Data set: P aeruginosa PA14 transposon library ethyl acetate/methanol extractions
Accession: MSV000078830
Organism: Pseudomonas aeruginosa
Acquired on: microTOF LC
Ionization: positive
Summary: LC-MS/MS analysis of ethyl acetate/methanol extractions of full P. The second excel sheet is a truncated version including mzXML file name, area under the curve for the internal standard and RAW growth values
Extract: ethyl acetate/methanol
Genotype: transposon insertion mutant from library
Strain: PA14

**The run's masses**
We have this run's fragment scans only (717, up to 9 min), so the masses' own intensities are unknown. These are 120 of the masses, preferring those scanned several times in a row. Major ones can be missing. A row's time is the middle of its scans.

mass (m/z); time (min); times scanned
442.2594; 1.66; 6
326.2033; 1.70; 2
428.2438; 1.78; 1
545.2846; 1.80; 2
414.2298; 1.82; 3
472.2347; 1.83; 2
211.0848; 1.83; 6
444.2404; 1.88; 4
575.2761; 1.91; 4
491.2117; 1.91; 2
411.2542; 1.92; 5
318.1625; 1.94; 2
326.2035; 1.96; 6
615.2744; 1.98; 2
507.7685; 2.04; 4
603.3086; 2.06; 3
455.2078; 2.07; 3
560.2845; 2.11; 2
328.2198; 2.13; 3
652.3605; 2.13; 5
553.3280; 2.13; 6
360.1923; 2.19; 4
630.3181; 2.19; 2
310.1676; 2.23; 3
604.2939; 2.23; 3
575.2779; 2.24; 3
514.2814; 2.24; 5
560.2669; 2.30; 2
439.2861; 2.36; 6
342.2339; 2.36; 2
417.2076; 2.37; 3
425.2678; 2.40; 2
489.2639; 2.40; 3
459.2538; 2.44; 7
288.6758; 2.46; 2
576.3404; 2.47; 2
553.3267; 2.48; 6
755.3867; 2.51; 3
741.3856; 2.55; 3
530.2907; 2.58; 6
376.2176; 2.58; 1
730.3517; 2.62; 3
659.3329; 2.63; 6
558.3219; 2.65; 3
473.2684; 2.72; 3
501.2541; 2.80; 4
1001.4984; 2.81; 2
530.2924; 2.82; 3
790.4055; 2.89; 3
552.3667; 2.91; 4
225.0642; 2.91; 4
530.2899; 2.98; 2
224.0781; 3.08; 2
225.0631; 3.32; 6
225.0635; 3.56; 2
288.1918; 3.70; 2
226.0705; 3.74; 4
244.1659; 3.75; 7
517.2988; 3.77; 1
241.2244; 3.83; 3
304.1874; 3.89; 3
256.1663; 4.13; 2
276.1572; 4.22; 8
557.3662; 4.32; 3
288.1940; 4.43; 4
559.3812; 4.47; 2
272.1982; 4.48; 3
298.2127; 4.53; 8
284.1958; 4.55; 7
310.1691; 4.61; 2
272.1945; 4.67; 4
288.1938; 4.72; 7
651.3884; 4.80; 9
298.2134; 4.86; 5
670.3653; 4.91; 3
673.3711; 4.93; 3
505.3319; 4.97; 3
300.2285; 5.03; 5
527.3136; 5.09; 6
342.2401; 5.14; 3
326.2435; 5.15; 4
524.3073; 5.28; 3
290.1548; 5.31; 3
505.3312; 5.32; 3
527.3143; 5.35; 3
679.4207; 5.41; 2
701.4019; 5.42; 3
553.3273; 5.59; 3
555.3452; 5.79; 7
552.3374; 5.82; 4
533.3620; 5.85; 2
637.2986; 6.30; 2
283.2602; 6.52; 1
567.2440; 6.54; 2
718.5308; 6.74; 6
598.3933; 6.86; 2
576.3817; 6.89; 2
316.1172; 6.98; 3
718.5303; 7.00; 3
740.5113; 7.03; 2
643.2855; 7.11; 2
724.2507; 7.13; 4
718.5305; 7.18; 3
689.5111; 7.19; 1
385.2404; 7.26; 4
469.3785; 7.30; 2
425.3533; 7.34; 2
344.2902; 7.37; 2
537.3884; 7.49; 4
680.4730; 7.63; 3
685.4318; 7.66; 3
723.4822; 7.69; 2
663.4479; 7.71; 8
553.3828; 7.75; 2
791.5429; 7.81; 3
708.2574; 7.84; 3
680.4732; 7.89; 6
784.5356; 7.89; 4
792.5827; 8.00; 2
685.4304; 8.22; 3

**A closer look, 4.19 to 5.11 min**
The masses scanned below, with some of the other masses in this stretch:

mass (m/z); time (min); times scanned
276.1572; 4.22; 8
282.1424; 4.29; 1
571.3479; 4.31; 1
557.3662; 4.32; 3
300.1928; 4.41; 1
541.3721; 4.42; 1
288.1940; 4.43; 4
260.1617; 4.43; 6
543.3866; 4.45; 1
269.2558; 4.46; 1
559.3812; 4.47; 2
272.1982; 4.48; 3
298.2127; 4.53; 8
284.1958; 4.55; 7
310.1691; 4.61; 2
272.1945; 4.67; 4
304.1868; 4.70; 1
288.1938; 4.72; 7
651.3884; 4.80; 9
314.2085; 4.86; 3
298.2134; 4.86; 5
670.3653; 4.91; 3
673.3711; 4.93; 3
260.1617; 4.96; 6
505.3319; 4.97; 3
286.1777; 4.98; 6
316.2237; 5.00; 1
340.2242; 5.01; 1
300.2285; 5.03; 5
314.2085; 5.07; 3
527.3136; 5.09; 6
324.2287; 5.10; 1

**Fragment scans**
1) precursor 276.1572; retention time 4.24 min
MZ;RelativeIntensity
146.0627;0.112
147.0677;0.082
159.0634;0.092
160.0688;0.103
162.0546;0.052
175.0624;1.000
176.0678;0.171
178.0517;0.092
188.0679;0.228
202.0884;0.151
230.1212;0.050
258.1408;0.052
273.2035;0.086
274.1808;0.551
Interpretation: Tentative composition C16H22NO3+.

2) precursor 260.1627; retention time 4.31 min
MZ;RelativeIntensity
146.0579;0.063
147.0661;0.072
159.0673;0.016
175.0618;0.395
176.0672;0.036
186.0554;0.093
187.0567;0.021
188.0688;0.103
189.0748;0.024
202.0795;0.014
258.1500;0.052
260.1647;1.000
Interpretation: Likely formula C16H21NO2 ([M+H]+, ion C16H22NO2+). Estimated probability 0.79.
Annotated peaks:
260.1647 = C16H22NO2+ (precursor)
188.0688 = C11H10NO2+
Candidates for C16H21NO2 [M+H]+, with the chance of each:
0.39 2-heptyl-3-hydroxy-4(1H)-Quinolone, CCCCCCCc1nc2ccccc2c(O)c1O
0.61 something else

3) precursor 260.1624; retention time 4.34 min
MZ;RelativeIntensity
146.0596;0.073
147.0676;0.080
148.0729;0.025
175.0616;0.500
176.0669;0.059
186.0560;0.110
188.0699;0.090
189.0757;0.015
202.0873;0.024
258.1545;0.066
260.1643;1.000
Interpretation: Likely formula C16H21NO2 ([M+H]+, ion C16H22NO2+). Estimated probability 0.78.
Annotated peaks:
260.1643 = C16H22NO2+ (precursor)
202.0873 = C12H12NO2+
188.0699 = C11H10NO2+
146.0596 = C9H8NO+
Candidates for C16H21NO2 [M+H]+, with the chance of each:
0.39 2-heptyl-3-hydroxy-4(1H)-Quinolone, CCCCCCCc1nc2ccccc2c(O)c1O
0.61 something else

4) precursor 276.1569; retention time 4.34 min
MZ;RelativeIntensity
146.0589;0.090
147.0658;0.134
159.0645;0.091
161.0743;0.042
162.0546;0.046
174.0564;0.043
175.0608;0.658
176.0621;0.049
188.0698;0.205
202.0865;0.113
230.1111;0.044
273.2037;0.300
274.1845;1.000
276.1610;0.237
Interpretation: Likely formula C16H21NO3 ([M+H]+, ion C16H22NO3+).

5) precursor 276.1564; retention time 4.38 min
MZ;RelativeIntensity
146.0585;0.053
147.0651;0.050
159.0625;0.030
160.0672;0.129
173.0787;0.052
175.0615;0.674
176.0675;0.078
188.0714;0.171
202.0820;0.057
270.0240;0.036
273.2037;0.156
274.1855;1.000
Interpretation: Likely formula C16H21NO3 ([M+H]+, ion C16H22NO3+). Much of the strong signal is not assigned to this ion.

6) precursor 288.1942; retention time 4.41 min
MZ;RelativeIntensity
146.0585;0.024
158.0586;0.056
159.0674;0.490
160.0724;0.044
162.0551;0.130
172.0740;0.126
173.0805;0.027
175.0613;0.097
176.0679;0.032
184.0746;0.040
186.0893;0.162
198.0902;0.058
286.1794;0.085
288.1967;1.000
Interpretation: Composition C18H26NO2+; not identified further. Estimated probability 0.97. Likely class: Quinolines and derivatives. A better scan would help confirm this.
Annotated peaks:
288.1967 = C18H26NO2+ (precursor)
186.0893 = C12H12NO+
172.0740 = C11H10NO+
162.0551 = C9H8NO2+
158.0586 = C10H8NO+
146.0585 = C9H8NO+

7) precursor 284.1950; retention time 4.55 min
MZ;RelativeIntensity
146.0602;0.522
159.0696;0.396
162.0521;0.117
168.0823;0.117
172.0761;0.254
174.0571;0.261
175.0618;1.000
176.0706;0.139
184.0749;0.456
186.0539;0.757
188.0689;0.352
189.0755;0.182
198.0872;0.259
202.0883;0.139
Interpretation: Probably not a sample metabolite as such: calcium adduct ion, CaC13H30N3O+. Estimated probability 0.91.

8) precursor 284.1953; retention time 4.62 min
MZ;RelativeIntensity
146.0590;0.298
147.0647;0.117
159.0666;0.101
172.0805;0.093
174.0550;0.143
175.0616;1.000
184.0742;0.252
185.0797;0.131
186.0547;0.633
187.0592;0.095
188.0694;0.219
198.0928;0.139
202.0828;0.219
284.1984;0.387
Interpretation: Probably not a sample metabolite as such: calcium adduct ion, CaC13H30N3O+. Estimated probability 0.91.

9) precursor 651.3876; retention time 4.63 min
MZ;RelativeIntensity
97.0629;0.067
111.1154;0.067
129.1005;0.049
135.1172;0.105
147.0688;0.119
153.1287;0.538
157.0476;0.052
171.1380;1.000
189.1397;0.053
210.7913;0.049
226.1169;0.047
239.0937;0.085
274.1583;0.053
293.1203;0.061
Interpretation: Tentative composition C32H59O13+. Estimated probability 0.58.
Annotated peaks:
239.0937 = C12H15O5+
171.1380 = C10H19O2+
157.0476 = C7H9O4+
153.1287 = C10H17O+
135.1172 = C10H15+
111.1154 = C8H15+
97.0629 = C6H9O+
Candidates for C32H58O13 [M+H]+, with the chance of each:
0.38 CCCCCCCC(CC(=O)O)OC(=O)CC(CCCCCCC)OC1OC(C)C(O)C(OC2OC(C)C(O)C(O)C2O)C1O
0.13 Rha-Rha-C10-C10, CCCCCCCC(CC(=O)O)OC(=O)CC(CCCCCCC)OC1OC(C)C(O)C(O)C1OC1OC(C)C(O)C(O)C1O
0.49 something else

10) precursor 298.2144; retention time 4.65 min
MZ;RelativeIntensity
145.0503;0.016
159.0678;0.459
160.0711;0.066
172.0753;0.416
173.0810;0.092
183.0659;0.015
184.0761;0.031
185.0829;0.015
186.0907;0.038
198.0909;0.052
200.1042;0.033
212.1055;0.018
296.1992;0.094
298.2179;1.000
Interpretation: [M+H]+ of C20H27NO; a weak lead is CCCCCCCCC=CCc1cc(=O)c2ccccc2[nH]1 or something close to it. Estimated probability 0.52. Likely class: Quinolines and derivatives.
Annotated peaks:
298.2179 = C20H28NO+ (precursor)
198.0909 = C13H12NO+
186.0907 = C12H12NO+
184.0761 = C12H10NO+
172.0753 = C11H10NO+

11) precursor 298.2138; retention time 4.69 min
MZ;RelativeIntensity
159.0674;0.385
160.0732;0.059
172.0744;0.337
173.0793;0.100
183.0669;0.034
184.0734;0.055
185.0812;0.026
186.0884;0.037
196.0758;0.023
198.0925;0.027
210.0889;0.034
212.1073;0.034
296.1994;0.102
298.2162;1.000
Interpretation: [M+H]+ of C20H27NO; a weak lead is CCCCCCCCC=CCc1cc(=O)c2ccccc2[nH]1 or something close to it. Estimated probability 0.51. Likely class: Quinolines and derivatives.
Annotated peaks:
298.2162 = C20H28NO+ (precursor)
212.1073 = C14H14NO+
198.0925 = C13H12NO+
172.0744 = C11H10NO+

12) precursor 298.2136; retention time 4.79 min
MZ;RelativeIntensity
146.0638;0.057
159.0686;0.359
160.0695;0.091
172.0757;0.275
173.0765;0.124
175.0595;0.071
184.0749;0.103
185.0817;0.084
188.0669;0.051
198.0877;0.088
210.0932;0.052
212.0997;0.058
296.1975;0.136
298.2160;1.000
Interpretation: Likely formula C20H27NO ([M+H]+, ion C20H28NO+).

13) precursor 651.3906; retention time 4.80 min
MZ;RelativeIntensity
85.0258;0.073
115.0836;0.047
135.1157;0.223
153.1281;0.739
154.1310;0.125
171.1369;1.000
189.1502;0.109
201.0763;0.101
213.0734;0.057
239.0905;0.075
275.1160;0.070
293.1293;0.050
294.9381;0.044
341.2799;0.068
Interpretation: [M+H]+ of C32H58O13; a weak lead is Rha-Rha-C10-C10, CCCCCCCC(CC(=O)O)OC(=O)CC(CCCCCCC)OC1OC(C)C(O)C(O)C1OC1OC(C)C(O)C(O)C1O or something close to it. Estimated probability 0.59. Likely class: Fatty Acyls.
Annotated peaks:
341.2799 = C24H37O+
293.1293 = C23H17+
239.0905 = C12H15O5+
213.0734 = C10H13O5+
201.0763 = C9H13O5+
189.1502 = C10H21O3+
171.1369 = C10H19O2+
153.1281 = C10H17O+
135.1157 = C10H15+

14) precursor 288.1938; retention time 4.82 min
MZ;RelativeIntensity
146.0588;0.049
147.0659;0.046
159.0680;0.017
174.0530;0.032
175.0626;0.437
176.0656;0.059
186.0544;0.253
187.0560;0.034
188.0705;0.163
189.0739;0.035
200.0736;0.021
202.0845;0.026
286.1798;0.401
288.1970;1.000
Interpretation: Tentative composition C18H26NO2+.

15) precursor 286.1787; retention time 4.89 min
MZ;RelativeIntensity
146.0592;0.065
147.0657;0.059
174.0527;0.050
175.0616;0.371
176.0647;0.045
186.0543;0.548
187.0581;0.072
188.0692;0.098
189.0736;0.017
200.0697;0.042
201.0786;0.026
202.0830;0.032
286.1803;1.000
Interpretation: Probably not a sample metabolite as such: calcium adduct ion, CaC15H29NNa+. Estimated probability 0.79.

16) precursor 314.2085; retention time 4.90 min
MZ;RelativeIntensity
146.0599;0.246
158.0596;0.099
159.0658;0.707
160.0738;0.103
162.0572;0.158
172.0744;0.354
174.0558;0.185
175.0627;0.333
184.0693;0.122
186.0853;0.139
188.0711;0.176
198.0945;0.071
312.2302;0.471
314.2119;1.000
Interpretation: Likely formula C20H27NO2 ([M+H]+, ion C20H28NO2+).

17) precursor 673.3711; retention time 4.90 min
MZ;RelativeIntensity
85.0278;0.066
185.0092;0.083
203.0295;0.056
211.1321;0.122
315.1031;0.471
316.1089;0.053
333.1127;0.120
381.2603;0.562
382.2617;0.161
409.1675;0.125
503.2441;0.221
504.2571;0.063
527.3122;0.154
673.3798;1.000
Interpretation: [M+Na]+ of C32H58O13; a weak lead is Rha-Rha-C10-C10, CCCCCCCC(CC(=O)O)OC(=O)CC(CCCCCCC)OC1OC(C)C(O)C(O)C1OC1OC(C)C(O)C(O)C1O or something close to it. Estimated probability 0.63. Likely class: Fatty Acyls.
Annotated peaks:
673.3798 = C32H58NaO13+ (precursor)
527.3122 = C24H47O12+
185.0092 = C7H5O6+

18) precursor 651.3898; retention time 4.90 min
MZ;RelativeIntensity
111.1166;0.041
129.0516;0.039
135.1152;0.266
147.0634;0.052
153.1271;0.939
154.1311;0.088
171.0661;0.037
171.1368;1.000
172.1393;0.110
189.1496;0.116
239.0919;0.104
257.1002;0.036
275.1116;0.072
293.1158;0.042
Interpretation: [M+H]+ of C32H58O13; a weak lead is Rha-Rha-C10-C10, CCCCCCCC(CC(=O)O)OC(=O)CC(CCCCCCC)OC1OC(C)C(O)C(O)C1OC1OC(C)C(O)C(O)C1O or something close to it. Estimated probability 0.62. Likely class: Fatty Acyls.
Annotated peaks:
293.1158 = C19H17O3+
275.1116 = C12H19O7+
239.0919 = C12H15O5+
189.1496 = C10H21O3+
171.1368 = C10H19O2+
153.1271 = C10H17O+
147.0634 = C6H11O4+
135.1152 = C10H15+
111.1166 = C8H15+

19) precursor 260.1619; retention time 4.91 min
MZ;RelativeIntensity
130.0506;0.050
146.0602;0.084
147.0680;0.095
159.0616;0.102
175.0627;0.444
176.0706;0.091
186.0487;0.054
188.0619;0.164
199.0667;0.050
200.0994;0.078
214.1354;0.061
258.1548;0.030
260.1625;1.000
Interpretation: Likely formula C16H21NO2 ([M+H]+, ion C16H22NO2+). Estimated probability 0.74.
Annotated peaks:
260.1625 = C16H22NO2+ (precursor)
176.0706 = C10H10NO2+
146.0602 = C9H8NO+
Candidates for C16H21NO2 [M+H]+, with the chance of each:
0.16 2-heptyl-3-hydroxy-4(1H)-Quinolone, CCCCCCCc1nc2ccccc2c(O)c1O
0.84 something else

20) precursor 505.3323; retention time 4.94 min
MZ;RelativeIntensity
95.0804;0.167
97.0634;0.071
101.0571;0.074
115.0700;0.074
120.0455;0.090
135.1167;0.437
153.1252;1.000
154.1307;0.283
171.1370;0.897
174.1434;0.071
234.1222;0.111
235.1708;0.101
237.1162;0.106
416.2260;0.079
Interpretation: [M+H]+ of C26H48O9; a weak lead is Rha-C10-C10, CCCCCCCC(CC(=O)O)OC(=O)CC(CCCCCCC)OC1OC(C)C(O)C(O)C1O or something close to it. Much of the strong signal is not assigned to this ion.

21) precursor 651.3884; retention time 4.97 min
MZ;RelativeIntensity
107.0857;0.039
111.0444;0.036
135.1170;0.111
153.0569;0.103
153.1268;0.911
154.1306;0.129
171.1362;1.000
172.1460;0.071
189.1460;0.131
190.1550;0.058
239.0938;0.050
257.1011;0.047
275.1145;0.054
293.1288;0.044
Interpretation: [M+H]+ of C32H58O13; a weak lead is Rha-Rha-C10-C10, CCCCCCCC(CC(=O)O)OC(=O)CC(CCCCCCC)OC1OC(C)C(O)C(O)C1OC1OC(C)C(O)C(O)C1O or something close to it. Estimated probability 0.61. Likely class: Fatty Acyls.
Annotated peaks:
275.1145 = C12H19O7+
257.1011 = C12H17O6+
239.0938 = C12H15O5+
171.1362 = C10H19O2+
153.1268 = C10H17O+
135.1170 = C10H15+

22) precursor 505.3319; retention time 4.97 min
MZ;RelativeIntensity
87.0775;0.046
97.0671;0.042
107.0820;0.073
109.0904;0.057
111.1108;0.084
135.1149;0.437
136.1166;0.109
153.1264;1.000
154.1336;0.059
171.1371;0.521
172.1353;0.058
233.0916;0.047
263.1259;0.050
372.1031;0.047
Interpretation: [M+H]+ of C26H48O9; probably Rha-C10-C10, CCCCCCCC(CC(=O)O)OC(=O)CC(CCCCCCC)OC1OC(C)C(O)C(O)C1O or a near isomer. Estimated probability 0.75. Likely class: Fatty Acyls.
Annotated peaks:
263.1259 = C15H19O4+
171.1371 = C10H19O2+
153.1264 = C10H17O+
135.1149 = C10H15+

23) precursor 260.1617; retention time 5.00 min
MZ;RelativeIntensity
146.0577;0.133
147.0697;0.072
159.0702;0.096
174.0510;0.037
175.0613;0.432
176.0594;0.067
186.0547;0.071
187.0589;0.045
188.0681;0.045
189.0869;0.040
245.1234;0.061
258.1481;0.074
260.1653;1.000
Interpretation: [M+H]+ of C16H21NO2, probably 2-heptyl-3-hydroxy-4(1H)-Quinolone, CCCCCCCc1nc2ccccc2c(O)c1O.

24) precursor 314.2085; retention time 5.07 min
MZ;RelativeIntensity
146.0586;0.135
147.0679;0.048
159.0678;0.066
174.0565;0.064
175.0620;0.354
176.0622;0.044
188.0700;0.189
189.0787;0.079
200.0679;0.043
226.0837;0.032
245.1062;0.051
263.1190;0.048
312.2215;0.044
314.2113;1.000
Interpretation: Probably not a sample metabolite as such: magnesium adduct ion, MgC16H33NOCl+. Estimated probability 0.64.

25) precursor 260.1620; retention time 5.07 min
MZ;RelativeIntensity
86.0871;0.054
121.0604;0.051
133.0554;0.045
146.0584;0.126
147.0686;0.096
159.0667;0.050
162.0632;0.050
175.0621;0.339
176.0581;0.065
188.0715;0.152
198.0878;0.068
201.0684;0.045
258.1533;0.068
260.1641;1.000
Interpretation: Tentatively 2-heptyl-3-hydroxy-4(1H)-Quinolone, CCCCCCCc1nc2ccccc2c(O)c1O (C16H21NO2, [M+H]+). Estimated probability 0.52. Likely class: Quinolines and derivatives.
Annotated peaks:
260.1641 = C16H22NO2+ (precursor)
188.0715 = C11H10NO2+
146.0584 = C9H8NO+
Candidates for C16H21NO2 [M+H]+, with the chance of each:
0.52 2-heptyl-3-hydroxy-4(1H)-Quinolone, CCCCCCCc1nc2ccccc2c(O)c1O
0.48 something else

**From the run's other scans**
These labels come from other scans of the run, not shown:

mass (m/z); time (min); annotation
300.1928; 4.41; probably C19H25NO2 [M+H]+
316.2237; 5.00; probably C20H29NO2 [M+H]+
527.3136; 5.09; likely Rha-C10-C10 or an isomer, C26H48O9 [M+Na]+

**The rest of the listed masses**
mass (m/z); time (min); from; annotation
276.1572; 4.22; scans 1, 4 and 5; probably C16H21NO3 [M+H]+
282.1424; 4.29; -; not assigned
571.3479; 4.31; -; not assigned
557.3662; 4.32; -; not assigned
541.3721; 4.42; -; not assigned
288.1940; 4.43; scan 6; probably C18H26NO2+
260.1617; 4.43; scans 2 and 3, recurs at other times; probably C16H21NO2 [M+H]+ (perhaps background, or a peak's tail)
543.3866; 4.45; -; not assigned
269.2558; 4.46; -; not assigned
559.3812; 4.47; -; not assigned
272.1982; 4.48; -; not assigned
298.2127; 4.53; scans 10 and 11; tentatively CCCCCCCCC=CCc1cc(=O)c2ccccc2[nH]1 or an isomer, C20H27NO [M+H]+
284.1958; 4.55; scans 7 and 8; probably a calcium adduct ion
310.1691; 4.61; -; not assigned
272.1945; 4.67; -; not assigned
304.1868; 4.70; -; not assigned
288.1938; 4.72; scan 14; tentatively C18H26NO2+
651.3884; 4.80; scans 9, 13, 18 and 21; tentatively Rha-Rha-C10-C10 or an isomer, C32H58O13 [M+H]+
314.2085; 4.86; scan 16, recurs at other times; probably C20H27NO2 [M+H]+ (perhaps background, or a peak's tail)
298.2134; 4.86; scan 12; probably C20H27NO [M+H]+
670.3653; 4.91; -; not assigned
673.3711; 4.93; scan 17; tentatively Rha-Rha-C10-C10 or an isomer, C32H58O13 [M+Na]+
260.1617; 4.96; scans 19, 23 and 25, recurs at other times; likely 2-heptyl-3-hydroxy-4(1H)-Quinolone, C16H21NO2 [M+H]+ (perhaps background, or a peak's tail)
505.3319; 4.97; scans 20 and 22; likely Rha-C10-C10 or an isomer, C26H48O9 [M+H]+
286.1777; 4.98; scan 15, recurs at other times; probably a calcium adduct ion (perhaps background, or a peak's tail)
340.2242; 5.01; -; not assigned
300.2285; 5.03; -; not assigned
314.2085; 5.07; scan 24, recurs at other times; probably a magnesium adduct ion (perhaps background, or a peak's tail)
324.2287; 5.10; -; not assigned